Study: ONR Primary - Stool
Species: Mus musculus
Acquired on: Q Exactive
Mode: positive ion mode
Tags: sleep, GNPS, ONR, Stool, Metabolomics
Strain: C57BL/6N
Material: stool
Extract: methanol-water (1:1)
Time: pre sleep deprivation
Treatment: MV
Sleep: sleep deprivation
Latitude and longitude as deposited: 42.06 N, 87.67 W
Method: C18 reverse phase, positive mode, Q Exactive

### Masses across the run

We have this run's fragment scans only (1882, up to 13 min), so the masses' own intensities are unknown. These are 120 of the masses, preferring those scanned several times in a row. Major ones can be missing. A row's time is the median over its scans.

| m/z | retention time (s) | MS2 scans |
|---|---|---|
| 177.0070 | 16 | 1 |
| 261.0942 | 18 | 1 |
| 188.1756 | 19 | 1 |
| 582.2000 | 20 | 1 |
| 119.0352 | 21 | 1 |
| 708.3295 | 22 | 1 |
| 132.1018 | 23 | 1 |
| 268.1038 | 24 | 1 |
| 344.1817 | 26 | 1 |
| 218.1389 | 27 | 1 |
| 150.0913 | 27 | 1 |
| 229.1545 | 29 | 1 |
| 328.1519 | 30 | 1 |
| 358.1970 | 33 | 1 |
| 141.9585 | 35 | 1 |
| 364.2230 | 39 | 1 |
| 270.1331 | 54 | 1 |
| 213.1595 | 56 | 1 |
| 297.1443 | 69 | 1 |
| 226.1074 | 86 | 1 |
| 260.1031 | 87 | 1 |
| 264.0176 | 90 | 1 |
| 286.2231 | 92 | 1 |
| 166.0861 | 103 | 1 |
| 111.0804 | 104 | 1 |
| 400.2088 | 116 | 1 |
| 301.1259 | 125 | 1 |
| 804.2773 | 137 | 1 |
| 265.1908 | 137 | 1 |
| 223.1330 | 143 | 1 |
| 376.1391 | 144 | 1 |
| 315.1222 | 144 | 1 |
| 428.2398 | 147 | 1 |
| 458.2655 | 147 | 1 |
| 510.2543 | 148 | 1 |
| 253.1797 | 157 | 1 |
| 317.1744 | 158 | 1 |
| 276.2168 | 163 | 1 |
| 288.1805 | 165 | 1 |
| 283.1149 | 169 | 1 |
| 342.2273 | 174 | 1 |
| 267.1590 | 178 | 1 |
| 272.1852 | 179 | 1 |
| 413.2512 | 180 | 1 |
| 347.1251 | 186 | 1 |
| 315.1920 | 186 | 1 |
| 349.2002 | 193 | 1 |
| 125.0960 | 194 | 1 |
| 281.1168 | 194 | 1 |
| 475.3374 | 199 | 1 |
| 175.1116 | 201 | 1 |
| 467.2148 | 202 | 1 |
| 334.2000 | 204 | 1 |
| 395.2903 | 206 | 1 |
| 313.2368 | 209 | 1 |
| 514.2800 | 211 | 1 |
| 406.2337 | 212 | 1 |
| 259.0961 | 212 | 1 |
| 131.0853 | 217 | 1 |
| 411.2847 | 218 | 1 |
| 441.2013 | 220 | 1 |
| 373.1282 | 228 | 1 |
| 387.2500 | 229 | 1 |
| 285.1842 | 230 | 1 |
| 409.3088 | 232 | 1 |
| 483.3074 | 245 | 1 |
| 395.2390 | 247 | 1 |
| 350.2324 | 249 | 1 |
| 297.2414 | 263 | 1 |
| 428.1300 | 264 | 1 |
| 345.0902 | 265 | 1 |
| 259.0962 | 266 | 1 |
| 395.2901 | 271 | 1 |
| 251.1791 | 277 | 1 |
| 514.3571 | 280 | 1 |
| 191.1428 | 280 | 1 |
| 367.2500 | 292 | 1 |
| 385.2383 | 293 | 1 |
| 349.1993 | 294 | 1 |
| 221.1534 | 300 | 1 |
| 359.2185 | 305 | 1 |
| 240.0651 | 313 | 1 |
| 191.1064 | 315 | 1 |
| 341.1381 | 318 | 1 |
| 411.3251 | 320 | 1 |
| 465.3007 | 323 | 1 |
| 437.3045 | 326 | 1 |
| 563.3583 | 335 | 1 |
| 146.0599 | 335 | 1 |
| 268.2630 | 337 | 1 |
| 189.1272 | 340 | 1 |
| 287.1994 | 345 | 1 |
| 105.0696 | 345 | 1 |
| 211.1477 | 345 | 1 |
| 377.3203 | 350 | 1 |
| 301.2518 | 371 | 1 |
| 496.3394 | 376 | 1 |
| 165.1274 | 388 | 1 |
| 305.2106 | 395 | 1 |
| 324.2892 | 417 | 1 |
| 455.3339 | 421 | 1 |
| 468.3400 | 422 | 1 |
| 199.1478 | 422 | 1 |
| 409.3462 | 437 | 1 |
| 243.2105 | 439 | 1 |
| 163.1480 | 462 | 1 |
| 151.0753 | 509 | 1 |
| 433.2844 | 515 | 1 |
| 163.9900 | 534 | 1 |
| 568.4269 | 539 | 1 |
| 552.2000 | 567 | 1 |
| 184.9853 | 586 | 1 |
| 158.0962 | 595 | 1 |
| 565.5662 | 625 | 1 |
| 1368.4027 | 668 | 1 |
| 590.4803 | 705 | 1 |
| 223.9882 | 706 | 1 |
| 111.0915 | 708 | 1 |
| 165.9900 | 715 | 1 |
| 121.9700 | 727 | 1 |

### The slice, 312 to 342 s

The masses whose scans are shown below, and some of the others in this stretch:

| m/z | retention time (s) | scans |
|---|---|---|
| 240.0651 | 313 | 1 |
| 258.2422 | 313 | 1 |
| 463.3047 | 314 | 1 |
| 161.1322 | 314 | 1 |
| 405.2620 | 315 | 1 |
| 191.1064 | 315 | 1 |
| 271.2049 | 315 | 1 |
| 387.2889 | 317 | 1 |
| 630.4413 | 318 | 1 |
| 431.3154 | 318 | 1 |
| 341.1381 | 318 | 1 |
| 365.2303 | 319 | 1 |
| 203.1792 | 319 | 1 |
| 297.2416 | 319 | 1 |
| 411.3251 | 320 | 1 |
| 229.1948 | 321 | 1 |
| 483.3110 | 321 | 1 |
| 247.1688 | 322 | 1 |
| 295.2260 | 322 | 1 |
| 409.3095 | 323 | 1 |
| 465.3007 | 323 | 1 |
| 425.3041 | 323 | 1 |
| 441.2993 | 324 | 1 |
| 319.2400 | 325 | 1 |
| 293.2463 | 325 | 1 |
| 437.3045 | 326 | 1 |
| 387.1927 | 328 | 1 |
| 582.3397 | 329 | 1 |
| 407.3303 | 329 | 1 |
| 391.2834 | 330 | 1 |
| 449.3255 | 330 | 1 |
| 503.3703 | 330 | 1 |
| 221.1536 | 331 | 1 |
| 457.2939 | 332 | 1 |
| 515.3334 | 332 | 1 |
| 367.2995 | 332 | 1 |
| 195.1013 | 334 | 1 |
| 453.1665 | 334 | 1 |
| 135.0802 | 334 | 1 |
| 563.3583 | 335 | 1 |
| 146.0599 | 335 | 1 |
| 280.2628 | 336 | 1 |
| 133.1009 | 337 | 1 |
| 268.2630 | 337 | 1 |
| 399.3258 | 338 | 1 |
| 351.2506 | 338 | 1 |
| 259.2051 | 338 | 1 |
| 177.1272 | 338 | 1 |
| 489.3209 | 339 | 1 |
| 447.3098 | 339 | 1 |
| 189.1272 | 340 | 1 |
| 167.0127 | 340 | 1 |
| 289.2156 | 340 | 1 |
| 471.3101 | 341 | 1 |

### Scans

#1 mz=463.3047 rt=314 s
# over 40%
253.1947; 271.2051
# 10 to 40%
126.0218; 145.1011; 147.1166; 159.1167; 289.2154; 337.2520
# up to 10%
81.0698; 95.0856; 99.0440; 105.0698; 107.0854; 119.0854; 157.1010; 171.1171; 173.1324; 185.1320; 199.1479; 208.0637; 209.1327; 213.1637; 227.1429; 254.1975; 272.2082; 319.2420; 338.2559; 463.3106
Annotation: Likely formula C27H42O6 ([M+H]+, ion C27H43O6+). Confidence 0.99.
Annotated peaks:
81.0698 = C6H9+
95.0856 = C7H11+
99.0440 = C5H7O2+
105.0698 = C8H9+
107.0854 = C8H11+
119.0854 = C9H11+
145.1011 = C11H13+
147.1166 = C11H15+
157.1010 = C12H13+
159.1167 = C12H15+
171.1171 = C13H15+
173.1324 = C13H17+
185.1320 = C14H17+
199.1479 = C15H19+
209.1327 = C16H17+
213.1637 = C16H21+
227.1429 = C16H19O+
253.1947 = C19H25+
271.2051 = C19H27O+
289.2154 = C19H29O2+
319.2420 = C24H31+
337.2520 = C24H33O+
463.3106 = C27H43O6+ (precursor)

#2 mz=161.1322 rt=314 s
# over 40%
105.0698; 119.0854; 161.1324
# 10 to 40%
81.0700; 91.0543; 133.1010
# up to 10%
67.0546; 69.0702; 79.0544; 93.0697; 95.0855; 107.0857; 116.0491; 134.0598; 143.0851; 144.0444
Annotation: Composition C12H17+; not identified further. Confidence 0.99.
Annotated peaks:
67.0546 = C5H7+ (C7H10 lost)
69.0702 = C5H9+ (C7H8 lost)
79.0544 = C6H7+ (C6H10 lost)
81.0700 = C6H9+ (C6H8 lost)
91.0543 = C7H7+ (C5H10 lost)
93.0697 = C7H9+ (C5H8 lost)
95.0855 = C7H11+ (C5H6 lost)
105.0698 = C8H9+ (C4H8 lost)
119.0854 = C9H11+ (C3H6 lost)
133.1010 = C10H13+ (C2H4 lost)
161.1324 = C12H17+ (precursor)

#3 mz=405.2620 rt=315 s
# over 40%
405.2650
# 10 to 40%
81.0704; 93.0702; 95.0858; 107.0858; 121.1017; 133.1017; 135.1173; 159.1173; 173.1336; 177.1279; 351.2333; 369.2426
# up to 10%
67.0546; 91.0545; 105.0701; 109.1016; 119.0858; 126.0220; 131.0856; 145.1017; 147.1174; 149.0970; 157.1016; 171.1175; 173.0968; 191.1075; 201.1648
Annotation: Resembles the [M+H]+ spectrum of Bufalin (CC12CCC(O)CC1CCC1C2CCC2(C)C(c3ccc(=O)oc3)CCC12O, m/z 387.2530); the precursor differs by +H2O. Ion formula C24H37O5+. The link is tentative.
Annotated peaks:
67.0546 = C5H7+
81.0704 = C6H9+
91.0545 = C7H7+
93.0702 = C7H9+
95.0858 = C7H11+
105.0701 = C8H9+
107.0858 = C8H11+
109.1016 = C8H13+
119.0858 = C9H11+
121.1017 = C9H13+
131.0856 = C10H11+
133.1017 = C10H13+
135.1173 = C10H15+
145.1017 = C11H13+
147.1174 = C11H15+
149.0970 = C10H13O+
157.1016 = C12H13+
159.1173 = C12H15+
171.1175 = C13H15+
173.0968 = C12H13O+
177.1279 = C12H17O+
191.1075 = C12H15O2+
369.2426 = C24H33O3+ (2 H2O lost)
405.2650 = C24H37O5+ (precursor)

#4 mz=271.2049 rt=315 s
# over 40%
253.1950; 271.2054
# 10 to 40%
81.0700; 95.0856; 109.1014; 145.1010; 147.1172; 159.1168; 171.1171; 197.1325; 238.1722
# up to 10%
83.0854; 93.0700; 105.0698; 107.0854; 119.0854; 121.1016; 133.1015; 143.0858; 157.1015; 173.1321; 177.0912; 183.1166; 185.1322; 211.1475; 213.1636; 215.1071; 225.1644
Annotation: Composition C19H27O+; not identified further. Confidence 1.00. Likely class: Steroids and steroid derivatives.
Annotated peaks:
81.0700 = C6H9+
83.0854 = C6H11+
93.0700 = C7H9+
95.0856 = C7H11+
105.0698 = C8H9+
107.0854 = C8H11+
109.1014 = C8H13+
119.0854 = C9H11+
121.1016 = C9H13+
133.1015 = C10H13+
143.0858 = C11H11+
145.1010 = C11H13+
147.1172 = C11H15+
157.1015 = C12H13+
159.1168 = C12H15+
171.1171 = C13H15+
173.1321 = C13H17+ (C6H10O lost)
183.1166 = C14H15+ (C5H12O lost)
185.1322 = C14H17+ (C5H10O lost)
197.1325 = C15H17+ (C4H10O lost)
211.1475 = C16H19+ (C3H8O lost)
213.1636 = C16H21+ (C3H6O lost)
225.1644 = C17H21+ (C2H6O lost)
238.1722 = C18H22+•
253.1950 = C19H25+ (H2O lost)
271.2054 = C19H27O+ (precursor)

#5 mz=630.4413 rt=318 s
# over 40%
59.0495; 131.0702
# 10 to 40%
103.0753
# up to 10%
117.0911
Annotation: Likely formula C30H60O12 ([M+NH4]+, ion C30H64NO12+). Confidence 0.96.
Annotated peaks:
59.0495 = C3H7O+
103.0753 = C5H11O2+
117.0911 = C6H13O2+
131.0702 = C6H11O3+
Chance of each structure for C30H60O12 [M+NH4]+:
CC(O)COC(C)COC(C)COC(C)COC(C)COC(C)COC(C)COC(C)COC(C)COC(C)C(=O)O (in silico): 0.11
CC(O)COC(C)COC(C)COC(C)COC(C)COC(C)COC(C)COC(C)COC(C)COCCC(=O)O: 0.04
not listed: 0.85

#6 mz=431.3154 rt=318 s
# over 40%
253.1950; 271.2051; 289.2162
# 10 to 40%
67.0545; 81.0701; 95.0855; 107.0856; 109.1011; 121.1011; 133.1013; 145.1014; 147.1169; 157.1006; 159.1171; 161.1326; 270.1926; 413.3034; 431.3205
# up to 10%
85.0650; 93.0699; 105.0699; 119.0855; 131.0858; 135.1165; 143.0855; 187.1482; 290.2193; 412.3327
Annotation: Likely formula C27H42O4 ([M+H]+, ion C27H43O4+). Confidence 0.90.
Annotated peaks:
67.0545 = C5H7+
81.0701 = C6H9+
85.0650 = C5H9O+
93.0699 = C7H9+
95.0855 = C7H11+
105.0699 = C8H9+
107.0856 = C8H11+
109.1011 = C8H13+
119.0855 = C9H11+
121.1011 = C9H13+
131.0858 = C10H11+
133.1013 = C10H13+
135.1165 = C10H15+
143.0855 = C11H11+
145.1014 = C11H13+
147.1169 = C11H15+
157.1006 = C12H13+
159.1171 = C12H15+
161.1326 = C12H17+
187.1482 = C14H19+
253.1950 = C19H25+
271.2051 = C19H27O+
289.2162 = C19H29O2+
413.3034 = C27H41O3+ (H2O lost)
431.3205 = C27H43O4+ (precursor)
Chance of each structure for C27H42O4 [M+H]+:
1beta-Hydroxycrabbogenin, C=C1CCC2(OC1)OC1CC3C4CCC5CC(O)CC(O)C5(C)C4CCC3(C)C1C2C: 0.13
not listed: 0.87

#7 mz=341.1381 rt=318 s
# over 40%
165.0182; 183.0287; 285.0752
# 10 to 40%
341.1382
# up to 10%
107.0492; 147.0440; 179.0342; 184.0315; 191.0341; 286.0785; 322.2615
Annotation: Level 3: C20H20O5 | [M+H]+ | 8-Prenylnaringenin or isomer | CC(C)=CCc1c(O)cc(O)c2c1OC(c1ccc(O)cc1)CC2=O Could also be 6-Prenylnaringenin (CC(C)=CCc1c(O)cc2c(c1O)C(=O)CC(c1ccc(O)cc1)O2). Class: Flavonoids.
Annotated peaks:
107.0492 = C7H7O+
147.0440 = C9H7O2+
165.0182 = C8H5O4+
179.0342 = C9H7O4+
183.0287 = C8H7O5+
191.0341 = C10H7O4+
285.0752 = C16H13O5+ (C4H8 lost)
341.1382 = C20H21O5+ (precursor)

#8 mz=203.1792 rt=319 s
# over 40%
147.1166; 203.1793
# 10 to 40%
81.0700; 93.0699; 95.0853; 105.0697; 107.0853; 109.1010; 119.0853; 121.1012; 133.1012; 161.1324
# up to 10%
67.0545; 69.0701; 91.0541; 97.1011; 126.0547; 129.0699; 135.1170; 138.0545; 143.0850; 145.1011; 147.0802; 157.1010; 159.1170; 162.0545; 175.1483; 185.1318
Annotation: Composition C15H23+; not identified further. Confidence 1.00.
Annotated peaks:
67.0545 = C5H7+
69.0701 = C5H9+
81.0700 = C6H9+
91.0541 = C7H7+
93.0699 = C7H9+
95.0853 = C7H11+
97.1011 = C7H13+
105.0697 = C8H9+ (C7H14 lost)
107.0853 = C8H11+ (C7H12 lost)
109.1010 = C8H13+ (C7H10 lost)
119.0853 = C9H11+ (C6H12 lost)
121.1012 = C9H13+ (C6H10 lost)
133.1012 = C10H13+ (C5H10 lost)
135.1170 = C10H15+ (C5H8 lost)
145.1011 = C11H13+ (C4H10 lost)
147.1166 = C11H15+ (C4H8 lost)
159.1170 = C12H15+ (C3H8 lost)
161.1324 = C12H17+ (C3H6 lost)
175.1483 = C13H19+ (C2H4 lost)
203.1793 = C15H23+ (precursor)

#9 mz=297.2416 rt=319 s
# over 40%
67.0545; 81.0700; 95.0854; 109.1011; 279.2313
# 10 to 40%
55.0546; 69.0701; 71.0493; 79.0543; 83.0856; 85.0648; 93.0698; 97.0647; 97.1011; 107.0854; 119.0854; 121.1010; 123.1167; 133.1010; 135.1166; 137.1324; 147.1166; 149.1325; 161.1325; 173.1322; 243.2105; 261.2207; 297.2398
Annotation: Composition C18H33O3+; not identified further. Confidence 1.00.
Annotated peaks:
55.0546 = C4H7+
67.0545 = C5H7+
69.0701 = C5H9+
71.0493 = C4H7O+
79.0543 = C6H7+
81.0700 = C6H9+
83.0856 = C6H11+
85.0648 = C5H9O+
93.0698 = C7H9+
95.0854 = C7H11+
97.0647 = C6H9O+
97.1011 = C7H13+
107.0854 = C8H11+
109.1011 = C8H13+
119.0854 = C9H11+
121.1010 = C9H13+
123.1167 = C9H15+
133.1010 = C10H13+
135.1166 = C10H15+
137.1324 = C10H17+
147.1166 = C11H15+
149.1325 = C11H17+
161.1325 = C12H17+
243.2105 = C18H27+ (3 H2O lost)
261.2207 = C18H29O+ (2 H2O lost)
279.2313 = C18H31O2+ (H2O lost)
297.2398 = C18H33O3+ (precursor)

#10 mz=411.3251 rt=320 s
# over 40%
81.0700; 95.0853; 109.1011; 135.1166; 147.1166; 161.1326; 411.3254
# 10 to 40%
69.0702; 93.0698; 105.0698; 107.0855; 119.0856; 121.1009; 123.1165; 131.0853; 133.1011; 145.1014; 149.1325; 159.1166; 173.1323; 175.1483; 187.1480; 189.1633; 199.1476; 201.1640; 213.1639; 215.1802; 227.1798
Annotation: Composition C28H43O2+; not identified further. Confidence 1.00. Likely class: Steroids and steroid derivatives.
Annotated peaks:
69.0702 = C5H9+
81.0700 = C6H9+
93.0698 = C7H9+
95.0853 = C7H11+
105.0698 = C8H9+
107.0855 = C8H11+
109.1011 = C8H13+
119.0856 = C9H11+
121.1009 = C9H13+
123.1165 = C9H15+
131.0853 = C10H11+
133.1011 = C10H13+
135.1166 = C10H15+
145.1014 = C11H13+
147.1166 = C11H15+
149.1325 = C11H17+
159.1166 = C12H15+
161.1326 = C12H17+
173.1323 = C13H17+
175.1483 = C13H19+
187.1480 = C14H19+
189.1633 = C14H21+
199.1476 = C15H19+
201.1640 = C15H21+
213.1639 = C16H21+
215.1802 = C16H23+
227.1798 = C17H23+
411.3254 = C28H43O2+ (precursor)

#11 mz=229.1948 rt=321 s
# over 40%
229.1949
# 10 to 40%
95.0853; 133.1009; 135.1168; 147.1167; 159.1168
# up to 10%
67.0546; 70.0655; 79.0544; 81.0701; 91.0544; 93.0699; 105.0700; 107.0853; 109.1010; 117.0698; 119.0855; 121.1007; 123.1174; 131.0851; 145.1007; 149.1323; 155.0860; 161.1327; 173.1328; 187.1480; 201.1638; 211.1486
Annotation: Composition C17H25+; not identified further. Confidence 0.99.
Annotated peaks:
67.0546 = C5H7+
79.0544 = C6H7+
81.0701 = C6H9+
91.0544 = C7H7+
93.0699 = C7H9+
95.0853 = C7H11+
105.0700 = C8H9+
107.0853 = C8H11+
109.1010 = C8H13+
117.0698 = C9H9+
119.0855 = C9H11+
121.1007 = C9H13+
123.1174 = C9H15+
131.0851 = C10H11+ (C7H14 lost)
133.1009 = C10H13+ (C7H12 lost)
135.1168 = C10H15+ (C7H10 lost)
145.1007 = C11H13+ (C6H12 lost)
147.1167 = C11H15+ (C6H10 lost)
149.1323 = C11H17+ (C6H8 lost)
159.1168 = C12H15+ (C5H10 lost)
161.1327 = C12H17+ (C5H8 lost)
173.1328 = C13H17+ (C4H8 lost)
187.1480 = C14H19+ (C3H6 lost)
201.1638 = C15H21+ (C2H4 lost)
229.1949 = C17H25+ (precursor)

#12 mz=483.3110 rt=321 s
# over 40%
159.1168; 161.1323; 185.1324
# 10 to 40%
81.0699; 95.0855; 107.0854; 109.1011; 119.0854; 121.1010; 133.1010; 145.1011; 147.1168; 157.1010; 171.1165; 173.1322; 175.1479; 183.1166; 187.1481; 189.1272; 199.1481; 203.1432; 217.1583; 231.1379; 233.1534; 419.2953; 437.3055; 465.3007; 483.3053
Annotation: Composition C30H43O5+; not identified further. Confidence 0.99.
Annotated peaks:
81.0699 = C6H9+
95.0855 = C7H11+
107.0854 = C8H11+
109.1011 = C8H13+
119.0854 = C9H11+
121.1010 = C9H13+
133.1010 = C10H13+
145.1011 = C11H13+
147.1168 = C11H15+
157.1010 = C12H13+
159.1168 = C12H15+
161.1323 = C12H17+
171.1165 = C13H15+
173.1322 = C13H17+
175.1479 = C13H19+
183.1166 = C14H15+
185.1324 = C14H17+
187.1481 = C14H19+
189.1272 = C13H17O+
199.1481 = C15H19+
203.1432 = C14H19O+
217.1583 = C15H21O+
231.1379 = C15H19O2+
233.1534 = C15H21O2+
419.2953 = C29H39O2+ (CH2O2 + H2O lost)
437.3055 = C29H41O3+ (CH2O2 lost)
465.3007 = C30H41O4+ (H2O lost)
483.3053 = C30H43O5+ (precursor)

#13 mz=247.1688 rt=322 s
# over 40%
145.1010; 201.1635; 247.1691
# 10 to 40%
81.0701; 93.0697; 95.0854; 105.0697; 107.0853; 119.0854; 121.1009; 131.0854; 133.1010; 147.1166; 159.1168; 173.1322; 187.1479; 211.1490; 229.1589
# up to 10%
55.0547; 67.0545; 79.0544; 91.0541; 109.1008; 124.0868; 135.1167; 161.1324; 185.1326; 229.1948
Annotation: Composition C16H23O2+; not identified further. Confidence 1.00.
Annotated peaks:
55.0547 = C4H7+
67.0545 = C5H7+
79.0544 = C6H7+
81.0701 = C6H9+
91.0541 = C7H7+
93.0697 = C7H9+
95.0854 = C7H11+
105.0697 = C8H9+
107.0853 = C8H11+
109.1008 = C8H13+
119.0854 = C9H11+
121.1009 = C9H13+
131.0854 = C10H11+
133.1010 = C10H13+
135.1167 = C10H15+
145.1010 = C11H13+
147.1166 = C11H15+
159.1168 = C12H15+ (C4H8O2 lost)
161.1324 = C12H17+ (C4H6O2 lost)
173.1322 = C13H17+ (C3H6O2 lost)
185.1326 = C14H17+ (C2H6O2 lost)
187.1479 = C14H19+ (C2H4O2 lost)
201.1635 = C15H21+ (CH2O2 lost)
229.1589 = C16H21O+ (H2O lost)
247.1691 = C16H23O2+ (precursor)

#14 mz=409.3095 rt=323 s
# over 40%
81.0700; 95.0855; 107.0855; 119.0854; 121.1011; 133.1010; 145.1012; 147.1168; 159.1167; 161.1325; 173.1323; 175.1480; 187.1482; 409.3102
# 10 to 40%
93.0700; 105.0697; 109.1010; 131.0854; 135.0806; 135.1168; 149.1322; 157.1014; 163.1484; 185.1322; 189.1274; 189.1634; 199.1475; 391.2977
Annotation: Composition C28H41O2+; not identified further. Confidence 0.98.
Annotated peaks:
81.0700 = C6H9+
93.0700 = C7H9+
95.0855 = C7H11+
105.0697 = C8H9+
107.0855 = C8H11+
109.1010 = C8H13+
119.0854 = C9H11+
121.1011 = C9H13+
131.0854 = C10H11+
133.1010 = C10H13+
135.0806 = C9H11O+
135.1168 = C10H15+
145.1012 = C11H13+
147.1168 = C11H15+
149.1322 = C11H17+
157.1014 = C12H13+
159.1167 = C12H15+
161.1325 = C12H17+
163.1484 = C12H19+
173.1323 = C13H17+
175.1480 = C13H19+
185.1322 = C14H17+
187.1482 = C14H19+
189.1274 = C13H17O+
189.1634 = C14H21+
199.1475 = C15H19+
391.2977 = C28H39O+ (H2O lost)
409.3102 = C28H41O2+ (precursor)

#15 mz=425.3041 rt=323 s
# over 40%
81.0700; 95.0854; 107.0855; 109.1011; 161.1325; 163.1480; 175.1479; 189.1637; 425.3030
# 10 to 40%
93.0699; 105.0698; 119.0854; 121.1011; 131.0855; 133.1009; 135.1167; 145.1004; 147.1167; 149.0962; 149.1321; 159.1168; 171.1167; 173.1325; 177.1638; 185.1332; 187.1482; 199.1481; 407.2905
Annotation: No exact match. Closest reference: enoxolone, CC1(C(=O)O)CCC2(C)CCC3(C)C(=CC(=O)C4C5(C)CCC(O)C(C)(C)C5CCC43C)C2C1 ([M+H-H2O]+ 453.3363), shifted by -28.0313 (-C2H4). That gives C28H41O3+. Treat the relationship as a lead only.
Annotated peaks:
81.0700 = C6H9+
93.0699 = C7H9+
95.0854 = C7H11+
105.0698 = C8H9+
107.0855 = C8H11+
109.1011 = C8H13+
119.0854 = C9H11+
121.1011 = C9H13+
131.0855 = C10H11+
133.1009 = C10H13+
135.1167 = C10H15+
145.1004 = C11H13+
147.1167 = C11H15+
149.0962 = C10H13O+
149.1321 = C11H17+
159.1168 = C12H15+
161.1325 = C12H17+
163.1480 = C12H19+
171.1167 = C13H15+
173.1325 = C13H17+
175.1479 = C13H19+
185.1332 = C14H17+
187.1482 = C14H19+
189.1637 = C14H21+
199.1481 = C15H19+
425.3030 = C28H41O3+ (precursor)

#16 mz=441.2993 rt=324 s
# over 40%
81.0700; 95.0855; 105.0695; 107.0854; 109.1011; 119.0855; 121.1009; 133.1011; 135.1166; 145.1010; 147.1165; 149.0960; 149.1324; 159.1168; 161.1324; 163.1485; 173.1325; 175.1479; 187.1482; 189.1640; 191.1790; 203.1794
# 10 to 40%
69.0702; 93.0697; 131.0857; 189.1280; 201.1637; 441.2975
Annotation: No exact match. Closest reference: Asiatic Acid, CC1CCC2(C(=O)O)CCC3(C)C(=CCC4C5(C)CC(O)C(O)C(C)(CO)C5CCC43C)C2C1C ([M+H-H2O]+ 471.3469), shifted by -30.0470 (-C2H6). Ion formula C28H41O4+. Treat the relationship as a lead only.
Annotated peaks:
69.0702 = C5H9+
81.0700 = C6H9+
93.0697 = C7H9+
95.0855 = C7H11+
105.0695 = C8H9+
107.0854 = C8H11+
109.1011 = C8H13+
119.0855 = C9H11+
121.1009 = C9H13+
131.0857 = C10H11+
133.1011 = C10H13+
135.1166 = C10H15+
145.1010 = C11H13+
147.1165 = C11H15+
149.1324 = C11H17+
159.1168 = C12H15+
161.1324 = C12H17+
163.1485 = C12H19+
173.1325 = C13H17+
175.1479 = C13H19+
187.1482 = C14H19+
189.1280 = C13H17O+
189.1640 = C14H21+
191.1790 = C14H23+
201.1637 = C15H21+
203.1794 = C15H23+
441.2975 = C28H41O4+ (precursor)

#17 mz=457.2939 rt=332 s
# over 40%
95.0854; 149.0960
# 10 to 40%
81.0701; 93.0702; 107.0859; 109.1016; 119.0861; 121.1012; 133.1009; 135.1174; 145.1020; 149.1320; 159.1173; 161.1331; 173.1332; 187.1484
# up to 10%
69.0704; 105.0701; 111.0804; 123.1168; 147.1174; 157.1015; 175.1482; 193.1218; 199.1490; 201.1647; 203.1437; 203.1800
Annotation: Composition C28H41O5+; not identified further. Confidence 0.96.
Annotated peaks:
69.0704 = C5H9+
81.0701 = C6H9+
93.0702 = C7H9+
95.0854 = C7H11+
105.0701 = C8H9+
107.0859 = C8H11+
109.1016 = C8H13+
111.0804 = C7H11O+
119.0861 = C9H11+
121.1012 = C9H13+
123.1168 = C9H15+
133.1009 = C10H13+
135.1174 = C10H15+
145.1020 = C11H13+
147.1174 = C11H15+
149.0960 = C10H13O+
149.1320 = C11H17+
157.1015 = C12H13+
159.1173 = C12H15+
161.1331 = C12H17+
173.1332 = C13H17+
175.1482 = C13H19+
187.1484 = C14H19+
193.1218 = C12H17O2+
199.1490 = C15H19+
203.1437 = C14H19O+
203.1800 = C15H23+

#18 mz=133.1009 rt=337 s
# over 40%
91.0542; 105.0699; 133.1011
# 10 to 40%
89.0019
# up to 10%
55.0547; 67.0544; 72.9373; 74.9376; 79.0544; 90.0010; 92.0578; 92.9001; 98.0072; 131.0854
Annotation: Composition C10H13+; not identified further. Confidence 1.00.
Annotated peaks:
79.0544 = C6H7+ (C4H6 lost)
91.0542 = C7H7+ (C3H6 lost)
105.0699 = C8H9+ (C2H4 lost)
133.1011 = C10H13+ (precursor)

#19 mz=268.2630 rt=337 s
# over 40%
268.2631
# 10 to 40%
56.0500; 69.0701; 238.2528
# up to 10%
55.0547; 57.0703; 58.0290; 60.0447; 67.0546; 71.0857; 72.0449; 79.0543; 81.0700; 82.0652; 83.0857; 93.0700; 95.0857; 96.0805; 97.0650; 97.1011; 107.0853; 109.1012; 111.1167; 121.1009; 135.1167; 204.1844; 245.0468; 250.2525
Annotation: Composition C17H34NO+; not identified further. Confidence 1.00.
Annotated peaks:
55.0547 = C4H7+
56.0500 = C3H6N+
57.0703 = C4H9+
58.0290 = C2H4NO+
60.0447 = C2H6NO+
67.0546 = C5H7+
69.0701 = C5H9+
71.0857 = C5H11+
72.0449 = C3H6NO+
79.0543 = C6H7+
81.0700 = C6H9+
82.0652 = C5H8N+
83.0857 = C6H11+
93.0700 = C7H9+
95.0857 = C7H11+
96.0805 = C6H10N+
97.0650 = C6H9O+
97.1011 = C7H13+
107.0853 = C8H11+
109.1012 = C8H13+
111.1167 = C8H15+
121.1009 = C9H13+
135.1167 = C10H15+
238.2528 = C16H32N+ (CH2O lost)
250.2525 = C17H32N+ (H2O lost)
268.2631 = C17H34NO+ (precursor)

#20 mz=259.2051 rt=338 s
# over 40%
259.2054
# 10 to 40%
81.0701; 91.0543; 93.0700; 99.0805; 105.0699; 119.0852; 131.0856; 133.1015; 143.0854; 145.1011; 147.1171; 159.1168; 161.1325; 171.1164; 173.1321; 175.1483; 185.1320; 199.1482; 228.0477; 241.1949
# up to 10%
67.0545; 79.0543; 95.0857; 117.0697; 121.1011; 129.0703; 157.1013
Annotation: Composition C18H27O+; not identified further. Confidence 1.00.
Annotated peaks:
67.0545 = C5H7+
79.0543 = C6H7+
81.0701 = C6H9+
91.0543 = C7H7+
93.0700 = C7H9+
95.0857 = C7H11+
99.0805 = C6H11O+
105.0699 = C8H9+
117.0697 = C9H9+
119.0852 = C9H11+
121.1011 = C9H13+
129.0703 = C10H9+
131.0856 = C10H11+
133.1015 = C10H13+
143.0854 = C11H11+
145.1011 = C11H13+
147.1171 = C11H15+
157.1013 = C12H13+
159.1168 = C12H15+
161.1325 = C12H17+ (C6H10O lost)
171.1164 = C13H15+ (C5H12O lost)
173.1321 = C13H17+ (C5H10O lost)
175.1483 = C13H19+ (C5H8O lost)
185.1320 = C14H17+ (C4H10O lost)
199.1482 = C15H19+ (C3H8O lost)
241.1949 = C18H25+ (H2O lost)
259.2054 = C18H27O+ (precursor)

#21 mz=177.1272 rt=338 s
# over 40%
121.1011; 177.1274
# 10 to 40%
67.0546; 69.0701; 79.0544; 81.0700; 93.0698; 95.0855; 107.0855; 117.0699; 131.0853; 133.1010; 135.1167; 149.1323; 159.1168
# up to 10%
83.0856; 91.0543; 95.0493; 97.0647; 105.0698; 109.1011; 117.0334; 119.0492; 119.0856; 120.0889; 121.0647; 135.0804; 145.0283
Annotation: Composition C12H17O+; not identified further. Confidence 1.00.
Annotated peaks:
67.0546 = C5H7+
69.0701 = C5H9+
79.0544 = C6H7+ (C6H10O lost)
81.0700 = C6H9+ (C6H8O lost)
83.0856 = C6H11+ (C6H6O lost)
91.0543 = C7H7+ (C5H10O lost)
93.0698 = C7H9+ (C5H8O lost)
95.0493 = C6H7O+ (C6H10 lost)
95.0855 = C7H11+ (C5H6O lost)
97.0647 = C6H9O+ (C6H8 lost)
105.0698 = C8H9+ (C4H8O lost)
107.0855 = C8H11+ (C4H6O lost)
109.1011 = C8H13+ (C4H4O lost)
117.0699 = C9H9+ (C3H8O lost)
119.0492 = C8H7O+ (C4H10 lost)
119.0856 = C9H11+ (C3H6O lost)
121.0647 = C8H9O+ (C4H8 lost)
121.1011 = C9H13+ (C3H4O lost)
131.0853 = C10H11+ (C2H6O lost)
133.1010 = C10H13+ (C2H4O lost)
135.0804 = C9H11O+ (C3H6 lost)
135.1167 = C10H15+ (C2H2O lost)
149.1323 = C11H17+ (CO lost)
159.1168 = C12H15+ (H2O lost)
177.1274 = C12H17O+ (precursor)

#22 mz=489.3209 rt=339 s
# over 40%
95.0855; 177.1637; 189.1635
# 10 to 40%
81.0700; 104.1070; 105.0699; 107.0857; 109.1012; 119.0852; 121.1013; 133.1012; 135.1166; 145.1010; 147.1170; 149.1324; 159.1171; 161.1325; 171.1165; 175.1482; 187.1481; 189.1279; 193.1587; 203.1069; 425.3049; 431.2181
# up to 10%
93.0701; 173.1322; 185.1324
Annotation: Composition C29H45O6+; not identified further. Confidence 0.99.
Annotated peaks:
81.0700 = C6H9+
93.0701 = C7H9+
95.0855 = C7H11+
105.0699 = C8H9+
107.0857 = C8H11+
109.1012 = C8H13+
119.0852 = C9H11+
121.1013 = C9H13+
133.1012 = C10H13+
135.1166 = C10H15+
145.1010 = C11H13+
147.1170 = C11H15+
149.1324 = C11H17+
159.1171 = C12H15+
161.1325 = C12H17+
171.1165 = C13H15+
173.1322 = C13H17+
175.1482 = C13H19+
177.1637 = C13H21+
185.1324 = C14H17+
187.1481 = C14H19+
189.1279 = C13H17O+
189.1635 = C14H21+
193.1587 = C13H21O+
203.1069 = C13H15O2+
425.3049 = C28H41O3+ (CH2O2 + H2O lost)

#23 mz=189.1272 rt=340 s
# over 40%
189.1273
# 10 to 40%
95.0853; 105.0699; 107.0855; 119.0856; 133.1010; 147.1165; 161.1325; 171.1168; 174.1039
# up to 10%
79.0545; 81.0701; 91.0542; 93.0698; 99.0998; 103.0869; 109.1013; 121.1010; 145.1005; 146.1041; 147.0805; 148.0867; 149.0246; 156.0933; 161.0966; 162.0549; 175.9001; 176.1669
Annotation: Composition C13H17O+; not identified further. Confidence 1.00.
Annotated peaks:
79.0545 = C6H7+
81.0701 = C6H9+
91.0542 = C7H7+ (C6H10O lost)
93.0698 = C7H9+ (C6H8O lost)
95.0853 = C7H11+ (C6H6O lost)
105.0699 = C8H9+ (C5H8O lost)
107.0855 = C8H11+ (C5H6O lost)
109.1013 = C8H13+ (C5H4O lost)
119.0856 = C9H11+ (C4H6O lost)
121.1010 = C9H13+ (C4H4O lost)
133.1010 = C10H13+ (C3H4O lost)
145.1005 = C11H13+ (C2H4O lost)
147.0805 = C10H11O+ (C3H6 lost)
147.1165 = C11H15+ (C2H2O lost)
156.0933 = C12H12+•
161.0966 = C11H13O+ (C2H4 lost)
161.1325 = C12H17+ (CO lost)
171.1168 = C13H15+ (H2O lost)
174.1039 = C12H14O+•
189.1273 = C13H17O+ (precursor)

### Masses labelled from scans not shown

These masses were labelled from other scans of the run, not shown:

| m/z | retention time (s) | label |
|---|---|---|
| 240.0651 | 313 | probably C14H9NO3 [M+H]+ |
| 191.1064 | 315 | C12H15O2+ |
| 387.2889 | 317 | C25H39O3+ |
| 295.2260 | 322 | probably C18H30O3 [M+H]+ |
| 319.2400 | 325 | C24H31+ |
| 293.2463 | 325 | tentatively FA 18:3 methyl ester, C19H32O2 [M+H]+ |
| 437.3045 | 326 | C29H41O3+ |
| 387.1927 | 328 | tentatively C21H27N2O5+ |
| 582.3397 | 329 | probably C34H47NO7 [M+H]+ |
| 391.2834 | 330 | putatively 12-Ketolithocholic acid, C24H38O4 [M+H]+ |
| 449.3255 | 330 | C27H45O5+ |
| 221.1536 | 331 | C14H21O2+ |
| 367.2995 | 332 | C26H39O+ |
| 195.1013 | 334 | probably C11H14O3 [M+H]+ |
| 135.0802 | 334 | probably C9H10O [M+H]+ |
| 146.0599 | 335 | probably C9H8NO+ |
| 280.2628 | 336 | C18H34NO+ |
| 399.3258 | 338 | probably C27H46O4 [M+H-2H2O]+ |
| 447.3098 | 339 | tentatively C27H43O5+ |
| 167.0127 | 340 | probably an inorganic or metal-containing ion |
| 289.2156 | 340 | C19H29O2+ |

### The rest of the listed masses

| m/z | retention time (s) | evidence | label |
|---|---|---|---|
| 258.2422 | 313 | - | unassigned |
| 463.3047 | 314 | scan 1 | probably C27H42O6 [M+H]+ |
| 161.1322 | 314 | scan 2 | C12H17+ |
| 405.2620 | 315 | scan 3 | C24H37O5+ |
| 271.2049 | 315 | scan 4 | C19H27O+ |
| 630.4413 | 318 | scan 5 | probably C30H60O12 [M+NH4]+ |
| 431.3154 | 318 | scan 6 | probably C27H42O4 [M+H]+ |
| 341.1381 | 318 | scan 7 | tentatively 8-Prenylnaringenin or an isomer, C20H20O5 [M+H]+ |
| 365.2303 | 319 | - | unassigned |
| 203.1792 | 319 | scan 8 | C15H23+ |
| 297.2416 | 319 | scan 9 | C18H33O3+ |
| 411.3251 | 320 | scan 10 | C28H43O2+ |
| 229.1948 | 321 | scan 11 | C17H25+ |
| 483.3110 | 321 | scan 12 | C30H43O5+ |
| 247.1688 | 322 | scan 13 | C16H23O2+ |
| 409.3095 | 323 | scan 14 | C28H41O2+ |
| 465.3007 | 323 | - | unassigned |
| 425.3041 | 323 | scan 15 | C28H41O3+ |
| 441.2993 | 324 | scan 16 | C28H41O4+ |
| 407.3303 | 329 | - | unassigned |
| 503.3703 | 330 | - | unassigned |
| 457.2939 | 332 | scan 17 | C28H41O5+ |
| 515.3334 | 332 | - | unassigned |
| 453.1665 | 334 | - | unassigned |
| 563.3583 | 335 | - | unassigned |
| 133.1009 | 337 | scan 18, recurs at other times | C10H13+ (perhaps background, or a peak's tail) |
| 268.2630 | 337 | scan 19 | C17H34NO+ |
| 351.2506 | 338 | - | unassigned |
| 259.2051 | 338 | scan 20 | C18H27O+ |
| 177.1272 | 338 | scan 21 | C12H17O+ |
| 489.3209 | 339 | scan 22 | C29H45O6+ |
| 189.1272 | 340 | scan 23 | C13H17O+ |
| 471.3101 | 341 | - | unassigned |